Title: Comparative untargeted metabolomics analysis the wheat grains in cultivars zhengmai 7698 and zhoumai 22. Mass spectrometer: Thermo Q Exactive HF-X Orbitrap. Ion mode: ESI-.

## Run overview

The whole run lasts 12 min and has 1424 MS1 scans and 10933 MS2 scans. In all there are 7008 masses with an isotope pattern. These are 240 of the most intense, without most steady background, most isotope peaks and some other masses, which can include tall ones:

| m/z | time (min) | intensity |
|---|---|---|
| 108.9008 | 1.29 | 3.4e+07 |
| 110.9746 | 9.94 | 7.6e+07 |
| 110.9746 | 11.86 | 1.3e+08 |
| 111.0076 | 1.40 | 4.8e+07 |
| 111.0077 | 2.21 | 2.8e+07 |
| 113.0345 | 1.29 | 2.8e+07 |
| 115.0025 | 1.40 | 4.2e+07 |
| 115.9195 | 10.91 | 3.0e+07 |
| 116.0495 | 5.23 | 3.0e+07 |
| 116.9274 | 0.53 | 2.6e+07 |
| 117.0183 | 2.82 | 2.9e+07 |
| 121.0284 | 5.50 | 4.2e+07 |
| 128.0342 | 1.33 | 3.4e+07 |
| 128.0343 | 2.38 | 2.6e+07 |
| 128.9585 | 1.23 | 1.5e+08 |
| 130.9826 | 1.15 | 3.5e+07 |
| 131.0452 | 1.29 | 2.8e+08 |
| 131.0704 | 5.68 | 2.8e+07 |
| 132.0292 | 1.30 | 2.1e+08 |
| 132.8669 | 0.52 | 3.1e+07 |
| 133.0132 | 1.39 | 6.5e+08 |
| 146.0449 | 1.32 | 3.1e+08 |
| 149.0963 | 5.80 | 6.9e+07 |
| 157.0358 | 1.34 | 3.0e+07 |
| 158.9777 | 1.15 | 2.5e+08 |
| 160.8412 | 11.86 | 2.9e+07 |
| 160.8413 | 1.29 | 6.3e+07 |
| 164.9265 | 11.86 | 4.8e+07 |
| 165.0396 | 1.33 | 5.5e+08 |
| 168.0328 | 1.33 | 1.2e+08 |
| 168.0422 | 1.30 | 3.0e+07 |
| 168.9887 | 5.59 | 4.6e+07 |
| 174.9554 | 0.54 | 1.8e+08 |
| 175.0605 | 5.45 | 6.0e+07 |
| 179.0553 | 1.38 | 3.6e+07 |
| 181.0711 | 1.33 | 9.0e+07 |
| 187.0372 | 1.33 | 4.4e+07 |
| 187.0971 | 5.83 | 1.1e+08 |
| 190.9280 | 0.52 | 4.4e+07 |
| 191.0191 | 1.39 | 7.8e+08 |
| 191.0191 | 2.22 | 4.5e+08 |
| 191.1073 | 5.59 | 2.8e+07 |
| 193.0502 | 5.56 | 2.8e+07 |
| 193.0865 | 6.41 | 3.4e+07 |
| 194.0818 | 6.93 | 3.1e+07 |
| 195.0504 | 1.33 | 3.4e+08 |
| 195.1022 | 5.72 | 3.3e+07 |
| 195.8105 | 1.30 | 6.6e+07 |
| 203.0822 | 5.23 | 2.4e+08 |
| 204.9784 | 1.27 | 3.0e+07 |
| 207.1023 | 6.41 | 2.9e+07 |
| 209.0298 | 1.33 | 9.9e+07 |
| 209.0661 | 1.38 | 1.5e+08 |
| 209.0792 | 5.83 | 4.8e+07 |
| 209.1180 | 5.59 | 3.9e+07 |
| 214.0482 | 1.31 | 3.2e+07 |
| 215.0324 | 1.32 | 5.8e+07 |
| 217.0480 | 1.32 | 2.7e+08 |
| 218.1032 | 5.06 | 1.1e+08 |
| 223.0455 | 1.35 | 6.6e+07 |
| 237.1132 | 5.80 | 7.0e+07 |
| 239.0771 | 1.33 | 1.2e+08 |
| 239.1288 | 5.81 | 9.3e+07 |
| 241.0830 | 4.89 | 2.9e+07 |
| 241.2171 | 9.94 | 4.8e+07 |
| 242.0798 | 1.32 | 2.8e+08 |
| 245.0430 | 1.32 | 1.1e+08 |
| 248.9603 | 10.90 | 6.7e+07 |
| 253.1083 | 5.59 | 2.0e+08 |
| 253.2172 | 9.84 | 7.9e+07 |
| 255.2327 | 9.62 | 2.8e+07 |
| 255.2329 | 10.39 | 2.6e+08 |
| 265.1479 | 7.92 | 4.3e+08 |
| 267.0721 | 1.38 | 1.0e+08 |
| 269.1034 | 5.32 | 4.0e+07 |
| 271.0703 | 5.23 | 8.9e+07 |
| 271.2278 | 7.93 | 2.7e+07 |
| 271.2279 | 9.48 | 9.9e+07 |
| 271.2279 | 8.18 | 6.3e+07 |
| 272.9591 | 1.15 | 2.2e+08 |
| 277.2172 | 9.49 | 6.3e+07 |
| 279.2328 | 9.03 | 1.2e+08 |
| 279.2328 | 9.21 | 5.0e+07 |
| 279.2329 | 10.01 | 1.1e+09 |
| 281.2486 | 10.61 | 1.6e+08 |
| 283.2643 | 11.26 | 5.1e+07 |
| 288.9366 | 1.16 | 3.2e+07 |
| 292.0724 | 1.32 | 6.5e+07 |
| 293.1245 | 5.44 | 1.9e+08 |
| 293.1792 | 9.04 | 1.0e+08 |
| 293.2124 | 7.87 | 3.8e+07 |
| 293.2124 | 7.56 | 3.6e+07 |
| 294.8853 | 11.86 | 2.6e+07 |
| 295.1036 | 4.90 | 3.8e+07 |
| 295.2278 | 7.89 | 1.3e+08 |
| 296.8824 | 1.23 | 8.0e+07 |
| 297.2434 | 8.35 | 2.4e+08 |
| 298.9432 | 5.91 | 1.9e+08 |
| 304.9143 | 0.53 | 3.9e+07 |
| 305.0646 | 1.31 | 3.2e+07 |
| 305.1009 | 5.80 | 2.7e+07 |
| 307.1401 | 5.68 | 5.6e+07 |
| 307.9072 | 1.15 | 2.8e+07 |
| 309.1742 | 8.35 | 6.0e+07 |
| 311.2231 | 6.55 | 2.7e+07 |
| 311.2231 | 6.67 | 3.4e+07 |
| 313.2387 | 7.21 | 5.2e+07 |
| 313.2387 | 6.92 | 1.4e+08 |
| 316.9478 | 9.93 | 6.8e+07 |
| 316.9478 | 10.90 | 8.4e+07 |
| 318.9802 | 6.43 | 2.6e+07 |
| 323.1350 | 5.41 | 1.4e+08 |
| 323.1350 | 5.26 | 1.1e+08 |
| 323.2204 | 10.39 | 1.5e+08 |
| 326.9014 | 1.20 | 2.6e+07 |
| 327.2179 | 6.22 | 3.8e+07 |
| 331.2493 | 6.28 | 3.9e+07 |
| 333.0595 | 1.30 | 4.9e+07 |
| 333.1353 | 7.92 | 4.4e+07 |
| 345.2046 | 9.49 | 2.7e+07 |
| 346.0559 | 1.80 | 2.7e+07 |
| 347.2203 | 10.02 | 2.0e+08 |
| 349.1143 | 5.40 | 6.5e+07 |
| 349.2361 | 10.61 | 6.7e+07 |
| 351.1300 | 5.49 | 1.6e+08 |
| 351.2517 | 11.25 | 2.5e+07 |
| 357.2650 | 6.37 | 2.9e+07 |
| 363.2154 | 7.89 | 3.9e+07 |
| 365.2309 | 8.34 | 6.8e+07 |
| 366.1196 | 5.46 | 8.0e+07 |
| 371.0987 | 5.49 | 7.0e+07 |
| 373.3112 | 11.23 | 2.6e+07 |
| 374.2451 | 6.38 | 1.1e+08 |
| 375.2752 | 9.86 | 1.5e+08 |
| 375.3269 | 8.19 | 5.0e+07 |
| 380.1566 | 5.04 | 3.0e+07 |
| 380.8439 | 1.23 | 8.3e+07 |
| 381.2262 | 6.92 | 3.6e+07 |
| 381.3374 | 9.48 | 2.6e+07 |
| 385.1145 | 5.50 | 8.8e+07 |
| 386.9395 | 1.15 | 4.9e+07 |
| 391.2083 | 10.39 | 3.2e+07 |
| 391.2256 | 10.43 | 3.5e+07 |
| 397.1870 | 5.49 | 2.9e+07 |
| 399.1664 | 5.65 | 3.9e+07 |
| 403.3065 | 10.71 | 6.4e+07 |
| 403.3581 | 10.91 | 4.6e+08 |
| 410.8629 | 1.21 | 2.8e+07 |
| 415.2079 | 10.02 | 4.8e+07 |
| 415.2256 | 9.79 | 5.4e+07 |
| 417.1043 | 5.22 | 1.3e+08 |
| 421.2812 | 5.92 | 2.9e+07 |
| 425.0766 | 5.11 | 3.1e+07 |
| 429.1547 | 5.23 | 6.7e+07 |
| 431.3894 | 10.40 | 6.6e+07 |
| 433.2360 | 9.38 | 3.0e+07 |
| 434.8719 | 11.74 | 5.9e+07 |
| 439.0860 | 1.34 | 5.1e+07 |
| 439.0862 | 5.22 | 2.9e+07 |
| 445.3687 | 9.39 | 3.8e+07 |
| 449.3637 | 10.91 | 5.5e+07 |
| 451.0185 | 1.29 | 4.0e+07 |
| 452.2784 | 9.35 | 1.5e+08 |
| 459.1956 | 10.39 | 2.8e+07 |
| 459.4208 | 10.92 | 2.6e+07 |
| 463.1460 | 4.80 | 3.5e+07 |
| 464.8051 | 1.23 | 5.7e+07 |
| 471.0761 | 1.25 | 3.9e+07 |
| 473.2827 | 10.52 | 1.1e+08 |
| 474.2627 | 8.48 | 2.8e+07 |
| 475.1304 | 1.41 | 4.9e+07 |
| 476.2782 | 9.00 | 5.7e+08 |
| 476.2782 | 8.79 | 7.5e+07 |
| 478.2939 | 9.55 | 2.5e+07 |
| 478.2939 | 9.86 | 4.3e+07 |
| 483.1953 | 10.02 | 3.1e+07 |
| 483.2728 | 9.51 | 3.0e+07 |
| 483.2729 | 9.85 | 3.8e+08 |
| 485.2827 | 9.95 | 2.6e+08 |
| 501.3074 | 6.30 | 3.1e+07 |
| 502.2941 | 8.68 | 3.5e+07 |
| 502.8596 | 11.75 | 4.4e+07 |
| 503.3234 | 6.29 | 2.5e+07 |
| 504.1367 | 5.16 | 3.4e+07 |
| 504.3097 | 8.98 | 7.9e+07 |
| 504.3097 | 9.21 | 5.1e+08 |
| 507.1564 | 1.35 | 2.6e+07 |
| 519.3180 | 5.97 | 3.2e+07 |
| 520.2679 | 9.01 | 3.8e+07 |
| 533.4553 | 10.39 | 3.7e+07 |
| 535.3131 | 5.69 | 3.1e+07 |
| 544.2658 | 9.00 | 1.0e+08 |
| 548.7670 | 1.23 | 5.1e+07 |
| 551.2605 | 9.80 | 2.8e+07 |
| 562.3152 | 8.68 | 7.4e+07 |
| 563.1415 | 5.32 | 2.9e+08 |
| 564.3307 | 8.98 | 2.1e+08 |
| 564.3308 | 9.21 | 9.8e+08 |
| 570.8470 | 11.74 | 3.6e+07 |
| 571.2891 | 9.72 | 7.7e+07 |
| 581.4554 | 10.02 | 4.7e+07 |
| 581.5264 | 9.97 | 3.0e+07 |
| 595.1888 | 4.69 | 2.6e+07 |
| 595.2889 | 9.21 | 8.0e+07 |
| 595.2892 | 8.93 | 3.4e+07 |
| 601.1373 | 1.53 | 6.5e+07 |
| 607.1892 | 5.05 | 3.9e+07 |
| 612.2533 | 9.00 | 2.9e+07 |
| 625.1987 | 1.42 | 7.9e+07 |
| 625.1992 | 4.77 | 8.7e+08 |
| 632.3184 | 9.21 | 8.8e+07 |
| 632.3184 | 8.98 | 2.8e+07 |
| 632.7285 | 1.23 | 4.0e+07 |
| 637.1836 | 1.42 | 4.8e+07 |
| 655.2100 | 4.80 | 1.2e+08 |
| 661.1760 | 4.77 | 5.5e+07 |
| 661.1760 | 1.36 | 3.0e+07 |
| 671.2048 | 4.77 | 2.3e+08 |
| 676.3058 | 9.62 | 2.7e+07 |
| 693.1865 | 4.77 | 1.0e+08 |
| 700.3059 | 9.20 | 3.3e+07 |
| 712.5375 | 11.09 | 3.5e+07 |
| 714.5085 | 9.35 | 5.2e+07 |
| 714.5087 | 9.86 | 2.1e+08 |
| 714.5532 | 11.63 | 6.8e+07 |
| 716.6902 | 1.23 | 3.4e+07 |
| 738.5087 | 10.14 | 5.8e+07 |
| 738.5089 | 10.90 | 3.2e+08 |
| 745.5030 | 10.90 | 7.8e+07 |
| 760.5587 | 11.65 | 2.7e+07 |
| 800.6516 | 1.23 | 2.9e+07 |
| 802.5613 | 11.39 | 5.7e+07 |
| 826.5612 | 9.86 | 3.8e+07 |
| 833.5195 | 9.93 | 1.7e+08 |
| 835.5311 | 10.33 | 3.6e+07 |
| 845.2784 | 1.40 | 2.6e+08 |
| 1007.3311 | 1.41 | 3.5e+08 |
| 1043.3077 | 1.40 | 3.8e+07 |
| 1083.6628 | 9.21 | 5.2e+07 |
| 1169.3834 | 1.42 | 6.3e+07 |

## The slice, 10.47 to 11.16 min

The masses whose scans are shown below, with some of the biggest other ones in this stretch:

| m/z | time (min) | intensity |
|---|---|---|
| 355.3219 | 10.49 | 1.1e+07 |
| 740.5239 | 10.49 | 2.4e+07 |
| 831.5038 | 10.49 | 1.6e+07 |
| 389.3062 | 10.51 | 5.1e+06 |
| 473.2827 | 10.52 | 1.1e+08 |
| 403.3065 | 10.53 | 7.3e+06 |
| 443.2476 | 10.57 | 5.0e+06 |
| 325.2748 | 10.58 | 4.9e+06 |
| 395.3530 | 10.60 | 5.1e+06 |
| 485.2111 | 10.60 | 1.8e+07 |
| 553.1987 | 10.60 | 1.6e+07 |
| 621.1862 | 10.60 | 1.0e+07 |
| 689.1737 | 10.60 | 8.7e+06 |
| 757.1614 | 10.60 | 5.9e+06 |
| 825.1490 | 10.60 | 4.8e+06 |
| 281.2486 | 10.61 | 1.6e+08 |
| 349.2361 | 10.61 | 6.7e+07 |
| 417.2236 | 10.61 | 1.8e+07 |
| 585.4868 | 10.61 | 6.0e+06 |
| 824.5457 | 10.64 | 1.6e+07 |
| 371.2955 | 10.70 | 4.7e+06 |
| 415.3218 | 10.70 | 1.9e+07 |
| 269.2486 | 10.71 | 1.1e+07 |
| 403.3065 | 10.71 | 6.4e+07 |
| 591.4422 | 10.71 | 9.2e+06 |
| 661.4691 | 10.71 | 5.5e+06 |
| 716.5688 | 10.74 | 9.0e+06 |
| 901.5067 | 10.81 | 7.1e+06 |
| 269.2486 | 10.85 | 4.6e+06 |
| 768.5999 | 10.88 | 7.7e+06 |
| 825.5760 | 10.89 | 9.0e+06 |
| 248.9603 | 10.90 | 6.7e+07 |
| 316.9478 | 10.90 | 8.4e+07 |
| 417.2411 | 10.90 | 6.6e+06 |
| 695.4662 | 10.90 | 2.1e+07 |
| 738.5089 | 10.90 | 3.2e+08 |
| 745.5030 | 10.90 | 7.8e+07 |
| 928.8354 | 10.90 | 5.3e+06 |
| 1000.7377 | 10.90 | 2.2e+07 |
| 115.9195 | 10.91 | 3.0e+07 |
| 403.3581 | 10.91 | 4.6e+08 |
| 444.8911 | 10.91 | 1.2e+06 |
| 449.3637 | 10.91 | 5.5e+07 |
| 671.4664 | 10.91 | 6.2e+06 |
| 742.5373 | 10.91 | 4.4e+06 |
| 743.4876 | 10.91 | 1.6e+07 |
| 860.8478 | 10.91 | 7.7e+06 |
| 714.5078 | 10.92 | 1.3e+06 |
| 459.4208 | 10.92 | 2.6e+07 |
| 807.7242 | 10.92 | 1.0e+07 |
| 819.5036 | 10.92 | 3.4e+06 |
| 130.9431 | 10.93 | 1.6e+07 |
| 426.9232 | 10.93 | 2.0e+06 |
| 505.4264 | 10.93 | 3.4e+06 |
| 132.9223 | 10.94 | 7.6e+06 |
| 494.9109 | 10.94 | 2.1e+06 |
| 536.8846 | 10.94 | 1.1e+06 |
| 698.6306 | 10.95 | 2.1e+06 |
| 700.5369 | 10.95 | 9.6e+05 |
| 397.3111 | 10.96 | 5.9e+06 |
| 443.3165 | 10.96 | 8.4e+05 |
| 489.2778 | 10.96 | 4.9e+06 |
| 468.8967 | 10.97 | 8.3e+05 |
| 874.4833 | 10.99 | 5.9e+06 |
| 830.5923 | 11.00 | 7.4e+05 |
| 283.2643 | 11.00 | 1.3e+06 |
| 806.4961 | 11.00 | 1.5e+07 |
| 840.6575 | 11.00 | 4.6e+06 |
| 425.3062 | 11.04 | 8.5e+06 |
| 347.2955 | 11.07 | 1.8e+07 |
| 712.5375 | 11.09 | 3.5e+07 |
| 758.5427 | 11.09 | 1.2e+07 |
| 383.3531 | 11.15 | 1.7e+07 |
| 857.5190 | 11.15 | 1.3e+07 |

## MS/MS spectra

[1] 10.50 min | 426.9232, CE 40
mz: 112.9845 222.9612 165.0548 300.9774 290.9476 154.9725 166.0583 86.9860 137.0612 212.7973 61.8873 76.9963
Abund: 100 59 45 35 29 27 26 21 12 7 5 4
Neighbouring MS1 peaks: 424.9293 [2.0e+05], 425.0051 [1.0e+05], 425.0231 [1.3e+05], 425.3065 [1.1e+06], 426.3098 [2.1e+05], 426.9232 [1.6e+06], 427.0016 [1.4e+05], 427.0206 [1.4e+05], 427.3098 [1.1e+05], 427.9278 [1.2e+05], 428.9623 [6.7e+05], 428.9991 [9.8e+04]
Reads as inorganic or metal-containing ion.

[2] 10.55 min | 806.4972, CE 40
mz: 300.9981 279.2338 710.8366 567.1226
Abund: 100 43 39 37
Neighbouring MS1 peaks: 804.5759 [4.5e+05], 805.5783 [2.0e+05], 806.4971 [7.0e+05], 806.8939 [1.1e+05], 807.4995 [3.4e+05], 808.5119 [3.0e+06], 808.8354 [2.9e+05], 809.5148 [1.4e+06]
Ion formula probably C42H74NNaO10P-. Another ion of the same compound would help confirm this.

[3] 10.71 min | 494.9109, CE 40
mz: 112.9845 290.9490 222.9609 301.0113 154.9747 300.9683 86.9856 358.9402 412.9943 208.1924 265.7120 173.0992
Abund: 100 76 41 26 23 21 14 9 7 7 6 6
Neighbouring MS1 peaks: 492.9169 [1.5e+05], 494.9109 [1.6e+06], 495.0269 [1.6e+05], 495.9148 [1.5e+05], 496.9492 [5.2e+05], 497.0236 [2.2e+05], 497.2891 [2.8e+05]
Reads as inorganic or metal-containing ion.

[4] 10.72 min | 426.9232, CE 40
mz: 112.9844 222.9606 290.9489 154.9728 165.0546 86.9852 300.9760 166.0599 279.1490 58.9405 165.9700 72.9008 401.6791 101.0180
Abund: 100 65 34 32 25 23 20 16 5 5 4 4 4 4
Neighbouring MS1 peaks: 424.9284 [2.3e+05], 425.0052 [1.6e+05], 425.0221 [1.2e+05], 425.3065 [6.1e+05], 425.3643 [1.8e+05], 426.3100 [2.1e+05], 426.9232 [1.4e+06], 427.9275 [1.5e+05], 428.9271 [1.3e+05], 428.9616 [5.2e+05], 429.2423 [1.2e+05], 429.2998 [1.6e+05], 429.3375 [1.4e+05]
Reads as inorganic or metal-containing ion.

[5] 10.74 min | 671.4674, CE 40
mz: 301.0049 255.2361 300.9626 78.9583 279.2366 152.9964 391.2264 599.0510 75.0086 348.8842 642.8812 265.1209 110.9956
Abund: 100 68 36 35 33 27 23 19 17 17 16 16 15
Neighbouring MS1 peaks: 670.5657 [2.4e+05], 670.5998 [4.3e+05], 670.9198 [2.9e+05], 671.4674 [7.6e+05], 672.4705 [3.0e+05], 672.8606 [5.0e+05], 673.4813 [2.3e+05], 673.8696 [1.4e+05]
Composition C37H68O8P-; not identified further. A better scan would help confirm this.

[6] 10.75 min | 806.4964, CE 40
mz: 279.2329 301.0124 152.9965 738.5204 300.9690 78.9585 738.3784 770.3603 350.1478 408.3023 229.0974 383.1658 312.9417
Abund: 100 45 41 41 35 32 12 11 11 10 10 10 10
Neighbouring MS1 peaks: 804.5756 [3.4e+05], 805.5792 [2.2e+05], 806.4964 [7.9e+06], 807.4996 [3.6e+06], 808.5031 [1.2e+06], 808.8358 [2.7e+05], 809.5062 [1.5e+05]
Ion formula probably C42H74NNaO10P-. Another ion of the same compound would help confirm this.

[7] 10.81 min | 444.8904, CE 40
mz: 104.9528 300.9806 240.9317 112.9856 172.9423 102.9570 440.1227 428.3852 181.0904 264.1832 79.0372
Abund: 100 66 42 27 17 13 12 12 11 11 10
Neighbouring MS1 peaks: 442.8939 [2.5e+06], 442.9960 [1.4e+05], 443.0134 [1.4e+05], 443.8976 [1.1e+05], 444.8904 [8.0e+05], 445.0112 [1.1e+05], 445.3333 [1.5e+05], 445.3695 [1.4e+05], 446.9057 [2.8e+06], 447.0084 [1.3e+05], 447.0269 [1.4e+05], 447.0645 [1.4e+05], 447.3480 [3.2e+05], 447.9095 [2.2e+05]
Reads as inorganic or metal-containing ion.

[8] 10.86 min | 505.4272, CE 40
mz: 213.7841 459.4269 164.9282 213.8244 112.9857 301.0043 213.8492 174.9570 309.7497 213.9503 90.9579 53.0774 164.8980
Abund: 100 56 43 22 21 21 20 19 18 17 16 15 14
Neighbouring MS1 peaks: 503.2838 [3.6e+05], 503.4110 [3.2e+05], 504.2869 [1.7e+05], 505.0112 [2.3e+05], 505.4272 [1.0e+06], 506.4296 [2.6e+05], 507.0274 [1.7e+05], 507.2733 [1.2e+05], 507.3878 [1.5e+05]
Composition C32H57O4-; not identified further. Another ion of the same compound would help confirm this. Much of the strong signal is not assigned to this ion.

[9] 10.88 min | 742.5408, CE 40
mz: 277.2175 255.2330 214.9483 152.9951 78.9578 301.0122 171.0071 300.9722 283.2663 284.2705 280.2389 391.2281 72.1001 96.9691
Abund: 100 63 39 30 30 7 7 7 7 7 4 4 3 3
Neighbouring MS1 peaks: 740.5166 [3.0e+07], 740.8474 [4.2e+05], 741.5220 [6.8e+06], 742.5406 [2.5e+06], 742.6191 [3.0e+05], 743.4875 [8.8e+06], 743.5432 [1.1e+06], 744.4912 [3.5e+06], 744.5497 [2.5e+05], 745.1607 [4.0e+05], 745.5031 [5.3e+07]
Ion formula probably C41H77NO8P-.

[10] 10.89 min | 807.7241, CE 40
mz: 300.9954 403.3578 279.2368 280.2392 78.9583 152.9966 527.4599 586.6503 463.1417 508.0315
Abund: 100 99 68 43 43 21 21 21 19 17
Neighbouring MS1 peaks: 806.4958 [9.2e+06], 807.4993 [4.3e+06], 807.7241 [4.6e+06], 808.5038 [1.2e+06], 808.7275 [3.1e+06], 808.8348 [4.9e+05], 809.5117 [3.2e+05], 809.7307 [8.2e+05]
Composition C54H95O4-; not identified further. Another ion of the same compound would help confirm this. Much of the strong signal is not assigned to this ion.

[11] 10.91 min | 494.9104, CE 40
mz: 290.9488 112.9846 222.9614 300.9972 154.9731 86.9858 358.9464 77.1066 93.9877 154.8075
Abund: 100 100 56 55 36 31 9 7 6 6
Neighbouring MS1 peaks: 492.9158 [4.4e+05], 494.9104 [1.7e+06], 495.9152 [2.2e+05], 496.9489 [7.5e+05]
Reads as inorganic or metal-containing ion.

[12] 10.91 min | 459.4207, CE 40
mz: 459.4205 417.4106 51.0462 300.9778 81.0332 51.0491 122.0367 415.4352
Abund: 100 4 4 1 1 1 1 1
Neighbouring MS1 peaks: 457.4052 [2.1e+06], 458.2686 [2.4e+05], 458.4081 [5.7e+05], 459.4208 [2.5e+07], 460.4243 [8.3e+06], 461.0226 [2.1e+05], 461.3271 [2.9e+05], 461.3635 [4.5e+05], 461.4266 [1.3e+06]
Likely formula C31H56O2 ([M-H]-, ion C31H55O2-).

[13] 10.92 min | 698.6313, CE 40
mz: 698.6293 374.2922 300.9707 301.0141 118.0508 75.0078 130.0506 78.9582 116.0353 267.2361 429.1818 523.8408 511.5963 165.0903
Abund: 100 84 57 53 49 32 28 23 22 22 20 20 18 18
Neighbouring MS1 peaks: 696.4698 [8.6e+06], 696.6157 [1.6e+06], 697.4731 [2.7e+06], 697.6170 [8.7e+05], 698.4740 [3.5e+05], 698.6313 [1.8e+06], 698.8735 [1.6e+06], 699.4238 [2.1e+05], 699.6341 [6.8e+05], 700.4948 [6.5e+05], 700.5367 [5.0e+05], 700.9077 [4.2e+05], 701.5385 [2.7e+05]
Ion formula probably C42H84NO6-. A better scan would help confirm this. The spectrum may be mixed.

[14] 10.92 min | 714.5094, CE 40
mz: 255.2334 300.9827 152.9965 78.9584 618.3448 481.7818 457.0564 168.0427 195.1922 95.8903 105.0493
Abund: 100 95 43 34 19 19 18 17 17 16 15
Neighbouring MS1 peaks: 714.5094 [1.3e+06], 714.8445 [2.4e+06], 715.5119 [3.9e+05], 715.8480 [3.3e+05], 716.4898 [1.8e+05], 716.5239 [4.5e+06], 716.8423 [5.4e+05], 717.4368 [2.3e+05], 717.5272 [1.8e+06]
Ion formula probably C39H73NO8P-. The spectrum may be mixed.

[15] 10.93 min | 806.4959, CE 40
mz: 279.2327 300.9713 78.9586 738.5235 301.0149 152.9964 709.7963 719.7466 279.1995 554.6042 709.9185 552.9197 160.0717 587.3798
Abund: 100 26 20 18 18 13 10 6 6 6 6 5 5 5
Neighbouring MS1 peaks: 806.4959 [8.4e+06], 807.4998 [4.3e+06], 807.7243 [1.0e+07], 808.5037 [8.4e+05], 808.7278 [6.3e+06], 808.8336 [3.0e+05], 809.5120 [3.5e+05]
[M-H+HCOONa]- of C41H74NO8P; a weak lead is CCCC=CCC=CCCCCCCCC(=O)NCCOP(=O)(O)OCC(O)COC(=O)CCCCCCCCCC=CCC=CCCCCC or something close to it. Class: Glycerophospholipids. Another ion of the same compound would help confirm this.
Fragment ions: 78.9586 O3P-; 300.9713 C8H7NaO9P-; 587.3798 C33H57NaO5P-

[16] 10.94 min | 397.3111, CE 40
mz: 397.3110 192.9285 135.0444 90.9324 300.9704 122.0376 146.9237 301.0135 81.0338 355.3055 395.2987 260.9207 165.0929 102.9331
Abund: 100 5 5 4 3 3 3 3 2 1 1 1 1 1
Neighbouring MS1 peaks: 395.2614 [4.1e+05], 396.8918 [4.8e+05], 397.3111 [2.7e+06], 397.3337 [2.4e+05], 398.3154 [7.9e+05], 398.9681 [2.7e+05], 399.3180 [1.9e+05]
Composition C27H41O2-; not identified further. A better scan would help confirm this.

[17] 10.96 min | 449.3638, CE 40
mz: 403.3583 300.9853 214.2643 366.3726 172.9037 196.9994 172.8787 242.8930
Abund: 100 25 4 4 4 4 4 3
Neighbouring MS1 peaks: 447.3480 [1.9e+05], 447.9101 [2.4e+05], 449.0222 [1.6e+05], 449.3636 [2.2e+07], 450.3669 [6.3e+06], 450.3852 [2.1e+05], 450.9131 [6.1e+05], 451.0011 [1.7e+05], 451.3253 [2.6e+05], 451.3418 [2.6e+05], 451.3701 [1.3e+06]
Ion formula probably C28H49O4-. Another ion of the same compound would help confirm this.

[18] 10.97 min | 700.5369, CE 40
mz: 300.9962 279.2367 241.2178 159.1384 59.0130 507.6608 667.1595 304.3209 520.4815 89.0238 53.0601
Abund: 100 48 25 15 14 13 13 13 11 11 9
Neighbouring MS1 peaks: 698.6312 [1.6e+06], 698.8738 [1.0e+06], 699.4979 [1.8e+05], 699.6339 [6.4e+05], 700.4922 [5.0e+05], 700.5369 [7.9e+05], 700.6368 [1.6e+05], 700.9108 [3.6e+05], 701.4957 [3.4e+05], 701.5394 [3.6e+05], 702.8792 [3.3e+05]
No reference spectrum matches. Formula: undetermined. The spectrum may be mixed.

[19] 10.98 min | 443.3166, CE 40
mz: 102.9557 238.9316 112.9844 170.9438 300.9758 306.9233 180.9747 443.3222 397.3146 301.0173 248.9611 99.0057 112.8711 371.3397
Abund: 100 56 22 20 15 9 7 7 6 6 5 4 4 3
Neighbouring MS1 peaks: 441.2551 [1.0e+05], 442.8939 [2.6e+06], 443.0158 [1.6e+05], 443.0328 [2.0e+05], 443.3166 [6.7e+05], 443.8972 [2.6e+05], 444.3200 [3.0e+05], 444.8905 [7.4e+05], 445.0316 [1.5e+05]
Composition C28H43O4-; not identified further. Another ion of the same compound would help confirm this. Much of the strong signal is not assigned to this ion. The spectrum may be mixed.

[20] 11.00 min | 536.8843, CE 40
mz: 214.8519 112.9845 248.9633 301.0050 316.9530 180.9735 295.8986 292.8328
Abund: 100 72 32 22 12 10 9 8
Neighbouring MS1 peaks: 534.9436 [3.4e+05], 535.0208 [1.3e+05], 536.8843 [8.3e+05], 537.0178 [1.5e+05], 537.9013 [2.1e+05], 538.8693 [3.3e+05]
Reads as inorganic or metal-containing ion.

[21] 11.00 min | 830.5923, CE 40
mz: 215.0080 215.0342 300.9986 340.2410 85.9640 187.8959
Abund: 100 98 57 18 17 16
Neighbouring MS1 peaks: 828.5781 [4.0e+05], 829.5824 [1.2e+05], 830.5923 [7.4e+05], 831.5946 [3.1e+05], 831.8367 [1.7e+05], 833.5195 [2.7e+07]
Ion formula probably C45H85NO10P-.

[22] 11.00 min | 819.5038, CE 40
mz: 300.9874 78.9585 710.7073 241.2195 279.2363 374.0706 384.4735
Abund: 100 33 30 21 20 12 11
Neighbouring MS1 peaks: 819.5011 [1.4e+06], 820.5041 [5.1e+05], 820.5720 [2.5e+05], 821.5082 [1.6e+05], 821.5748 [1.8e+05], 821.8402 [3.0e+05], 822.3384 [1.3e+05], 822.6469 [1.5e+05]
Ion formula probably C42H76O13P-. A better scan would help confirm this. Much of the strong signal is not assigned to this ion.

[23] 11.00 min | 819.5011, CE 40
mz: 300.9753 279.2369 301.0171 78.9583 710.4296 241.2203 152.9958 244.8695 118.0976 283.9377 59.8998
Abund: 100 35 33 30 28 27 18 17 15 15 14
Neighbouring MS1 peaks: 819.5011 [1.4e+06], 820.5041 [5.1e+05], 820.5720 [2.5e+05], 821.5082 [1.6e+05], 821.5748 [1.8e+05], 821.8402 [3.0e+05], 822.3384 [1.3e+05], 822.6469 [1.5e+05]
Ion formula probably C42H76O13P-. A better scan would help confirm this.

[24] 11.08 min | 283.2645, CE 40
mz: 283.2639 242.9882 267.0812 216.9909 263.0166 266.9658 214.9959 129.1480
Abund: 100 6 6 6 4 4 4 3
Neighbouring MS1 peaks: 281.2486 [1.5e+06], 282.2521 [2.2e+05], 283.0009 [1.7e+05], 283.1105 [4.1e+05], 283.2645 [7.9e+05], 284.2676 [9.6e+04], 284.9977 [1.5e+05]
Ion formula probably C18H35O2-.

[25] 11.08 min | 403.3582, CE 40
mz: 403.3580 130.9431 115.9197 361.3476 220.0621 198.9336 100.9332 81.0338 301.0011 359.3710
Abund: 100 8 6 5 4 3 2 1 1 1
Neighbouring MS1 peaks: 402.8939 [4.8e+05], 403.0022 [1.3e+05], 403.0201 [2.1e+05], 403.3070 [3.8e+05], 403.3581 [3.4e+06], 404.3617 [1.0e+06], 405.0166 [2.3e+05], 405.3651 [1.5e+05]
Ion formula probably C27H47O2-.

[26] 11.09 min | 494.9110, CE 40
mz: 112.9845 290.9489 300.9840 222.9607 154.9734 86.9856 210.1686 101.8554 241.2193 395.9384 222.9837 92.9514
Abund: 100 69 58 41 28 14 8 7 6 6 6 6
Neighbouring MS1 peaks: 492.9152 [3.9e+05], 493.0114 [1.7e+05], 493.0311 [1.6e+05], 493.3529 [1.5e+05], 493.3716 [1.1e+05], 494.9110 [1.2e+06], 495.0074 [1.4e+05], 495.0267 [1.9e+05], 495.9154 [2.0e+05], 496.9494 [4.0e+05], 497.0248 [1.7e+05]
Reads as inorganic or metal-containing ion.

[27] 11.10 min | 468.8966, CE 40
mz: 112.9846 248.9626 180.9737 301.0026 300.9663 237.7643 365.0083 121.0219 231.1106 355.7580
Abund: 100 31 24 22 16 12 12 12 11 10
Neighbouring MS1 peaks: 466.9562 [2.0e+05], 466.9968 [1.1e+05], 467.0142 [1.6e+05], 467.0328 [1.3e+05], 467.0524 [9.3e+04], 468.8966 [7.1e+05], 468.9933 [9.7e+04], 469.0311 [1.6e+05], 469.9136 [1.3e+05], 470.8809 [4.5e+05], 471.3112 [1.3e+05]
Probably not a sample metabolite as such: salt cluster ion, C7H3O10F6Na3K-.

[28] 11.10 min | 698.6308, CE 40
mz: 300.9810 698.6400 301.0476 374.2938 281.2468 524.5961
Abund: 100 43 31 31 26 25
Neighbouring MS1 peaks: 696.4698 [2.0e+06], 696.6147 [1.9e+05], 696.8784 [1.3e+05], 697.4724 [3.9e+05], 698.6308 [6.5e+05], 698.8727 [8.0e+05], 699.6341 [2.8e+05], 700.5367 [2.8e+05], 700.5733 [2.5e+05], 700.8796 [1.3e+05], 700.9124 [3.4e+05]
Ion formula probably C42H84NO6-. Much of the strong signal is not assigned to this ion. The spectrum may be mixed.

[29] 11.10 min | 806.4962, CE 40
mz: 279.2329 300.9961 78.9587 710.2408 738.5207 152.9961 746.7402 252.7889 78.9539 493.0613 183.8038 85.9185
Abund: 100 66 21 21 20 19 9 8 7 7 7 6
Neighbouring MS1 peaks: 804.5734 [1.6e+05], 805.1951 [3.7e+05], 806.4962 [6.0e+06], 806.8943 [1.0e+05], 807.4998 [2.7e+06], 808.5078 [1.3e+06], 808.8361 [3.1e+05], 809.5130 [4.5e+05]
Composition C42H74NNaO10P-; not identified further. Another ion of the same compound would help confirm this.

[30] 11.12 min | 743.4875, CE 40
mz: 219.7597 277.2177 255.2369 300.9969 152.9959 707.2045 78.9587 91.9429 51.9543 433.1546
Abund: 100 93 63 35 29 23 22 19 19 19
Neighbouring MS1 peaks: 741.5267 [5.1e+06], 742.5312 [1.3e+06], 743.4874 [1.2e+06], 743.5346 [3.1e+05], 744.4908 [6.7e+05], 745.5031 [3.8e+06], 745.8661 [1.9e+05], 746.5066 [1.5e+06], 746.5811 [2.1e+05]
Composition C40H72O10P-; not identified further. Much of the strong signal is not assigned to this ion.

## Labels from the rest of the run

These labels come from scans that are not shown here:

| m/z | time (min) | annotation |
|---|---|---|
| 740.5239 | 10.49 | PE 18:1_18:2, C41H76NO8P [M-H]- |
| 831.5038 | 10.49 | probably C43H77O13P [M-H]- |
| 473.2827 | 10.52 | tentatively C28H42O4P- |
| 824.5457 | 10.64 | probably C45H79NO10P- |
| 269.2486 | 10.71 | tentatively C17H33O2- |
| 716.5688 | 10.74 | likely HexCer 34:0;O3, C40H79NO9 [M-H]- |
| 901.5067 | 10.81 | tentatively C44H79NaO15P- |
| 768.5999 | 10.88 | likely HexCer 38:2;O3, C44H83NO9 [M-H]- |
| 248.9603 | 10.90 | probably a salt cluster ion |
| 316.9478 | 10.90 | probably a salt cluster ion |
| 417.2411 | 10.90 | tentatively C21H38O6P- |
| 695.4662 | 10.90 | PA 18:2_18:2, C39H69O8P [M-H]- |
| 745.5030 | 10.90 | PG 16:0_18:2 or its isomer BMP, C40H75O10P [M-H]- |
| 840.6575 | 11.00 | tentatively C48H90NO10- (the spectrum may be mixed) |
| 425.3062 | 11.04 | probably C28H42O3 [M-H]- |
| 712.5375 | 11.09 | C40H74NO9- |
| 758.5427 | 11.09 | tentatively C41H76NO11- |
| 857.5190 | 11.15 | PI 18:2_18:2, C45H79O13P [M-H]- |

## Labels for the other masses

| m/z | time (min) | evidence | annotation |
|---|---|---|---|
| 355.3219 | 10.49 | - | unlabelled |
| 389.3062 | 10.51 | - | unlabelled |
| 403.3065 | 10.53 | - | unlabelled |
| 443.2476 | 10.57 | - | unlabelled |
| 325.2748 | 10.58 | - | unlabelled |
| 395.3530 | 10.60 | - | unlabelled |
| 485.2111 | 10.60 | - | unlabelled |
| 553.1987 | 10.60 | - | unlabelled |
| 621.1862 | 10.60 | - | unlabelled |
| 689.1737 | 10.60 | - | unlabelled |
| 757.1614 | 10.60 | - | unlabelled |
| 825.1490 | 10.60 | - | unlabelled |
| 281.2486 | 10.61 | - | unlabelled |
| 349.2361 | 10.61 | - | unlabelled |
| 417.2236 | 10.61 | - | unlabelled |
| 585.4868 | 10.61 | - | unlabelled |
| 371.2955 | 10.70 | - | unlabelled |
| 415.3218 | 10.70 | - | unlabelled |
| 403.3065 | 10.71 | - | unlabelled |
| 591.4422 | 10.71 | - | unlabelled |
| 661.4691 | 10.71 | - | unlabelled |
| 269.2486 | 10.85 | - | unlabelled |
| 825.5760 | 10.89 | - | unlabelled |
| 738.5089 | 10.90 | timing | probably [M-H]- of the molecule that gives 806.4961 (C41H74NO8P) |
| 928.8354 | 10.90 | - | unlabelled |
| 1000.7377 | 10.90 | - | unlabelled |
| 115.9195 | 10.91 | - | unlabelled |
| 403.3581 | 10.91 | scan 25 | tentatively C27H47O2- |
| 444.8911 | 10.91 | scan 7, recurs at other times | probably an inorganic or metal-containing ion (perhaps background, or a peak's tail) |
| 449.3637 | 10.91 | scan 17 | tentatively C28H49O4- |
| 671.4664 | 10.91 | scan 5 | probably C37H68O8P- |
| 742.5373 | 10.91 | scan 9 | tentatively C41H77NO8P- |
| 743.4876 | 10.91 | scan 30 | probably C40H72O10P- (the spectrum may be mixed) |
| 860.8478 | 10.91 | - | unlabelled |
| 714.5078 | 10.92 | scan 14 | tentatively C39H73NO8P- (the spectrum may be mixed) |
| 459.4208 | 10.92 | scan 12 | probably C31H56O2 [M-H]- |
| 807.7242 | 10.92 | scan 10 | probably C54H95O4- (the spectrum may be mixed) |
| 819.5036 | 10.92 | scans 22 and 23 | tentatively C42H76O13P- (the spectrum may be mixed) |
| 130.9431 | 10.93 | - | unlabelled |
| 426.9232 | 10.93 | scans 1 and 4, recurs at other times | probably an inorganic or metal-containing ion (perhaps background, or a peak's tail) |
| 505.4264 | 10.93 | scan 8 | probably C32H57O4- (the spectrum may be mixed) |
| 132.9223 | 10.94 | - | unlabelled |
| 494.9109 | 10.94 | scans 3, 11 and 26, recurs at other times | probably an inorganic or metal-containing ion (perhaps background, or a peak's tail) |
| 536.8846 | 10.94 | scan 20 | probably an inorganic or metal-containing ion |
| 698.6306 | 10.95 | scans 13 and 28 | tentatively C42H84NO6- (the spectrum may be mixed) |
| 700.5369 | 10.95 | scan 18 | unlabelled |
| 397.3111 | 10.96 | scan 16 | probably C27H41O2- |
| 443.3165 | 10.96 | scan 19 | probably C28H43O4- (the spectrum may be mixed) |
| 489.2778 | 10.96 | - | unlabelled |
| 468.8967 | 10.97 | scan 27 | probably a salt cluster ion |
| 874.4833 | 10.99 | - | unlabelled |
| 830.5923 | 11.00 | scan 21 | tentatively C45H85NO10P- |
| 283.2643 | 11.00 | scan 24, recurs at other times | tentatively C18H35O2- (perhaps background, or a peak's tail) |
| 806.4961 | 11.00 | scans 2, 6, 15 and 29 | tentatively CCCC=CCC=CCCCCCCCC(=O)NCCOP(=O)(O)OCC(O)COC(=O)CCCCCCCCCC=CCC=CCCCCC or an isomer, C41H74NO8P [M-H+HCOONa]- |
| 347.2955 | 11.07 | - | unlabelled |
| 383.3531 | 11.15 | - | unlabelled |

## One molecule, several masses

- At 11.00 min, 2 masses probably come from one molecule, tentatively CCCC=CCC=CCCCCCCCC(=O)NCCOP(=O)(O)OCC(O)COC(=O)CCCCCCCCCC=CCC=CCCCCC or an isomer (C41H74NO8P): 806.4961 [M-H+HCOONa]- and 738.5089 [M-H]-.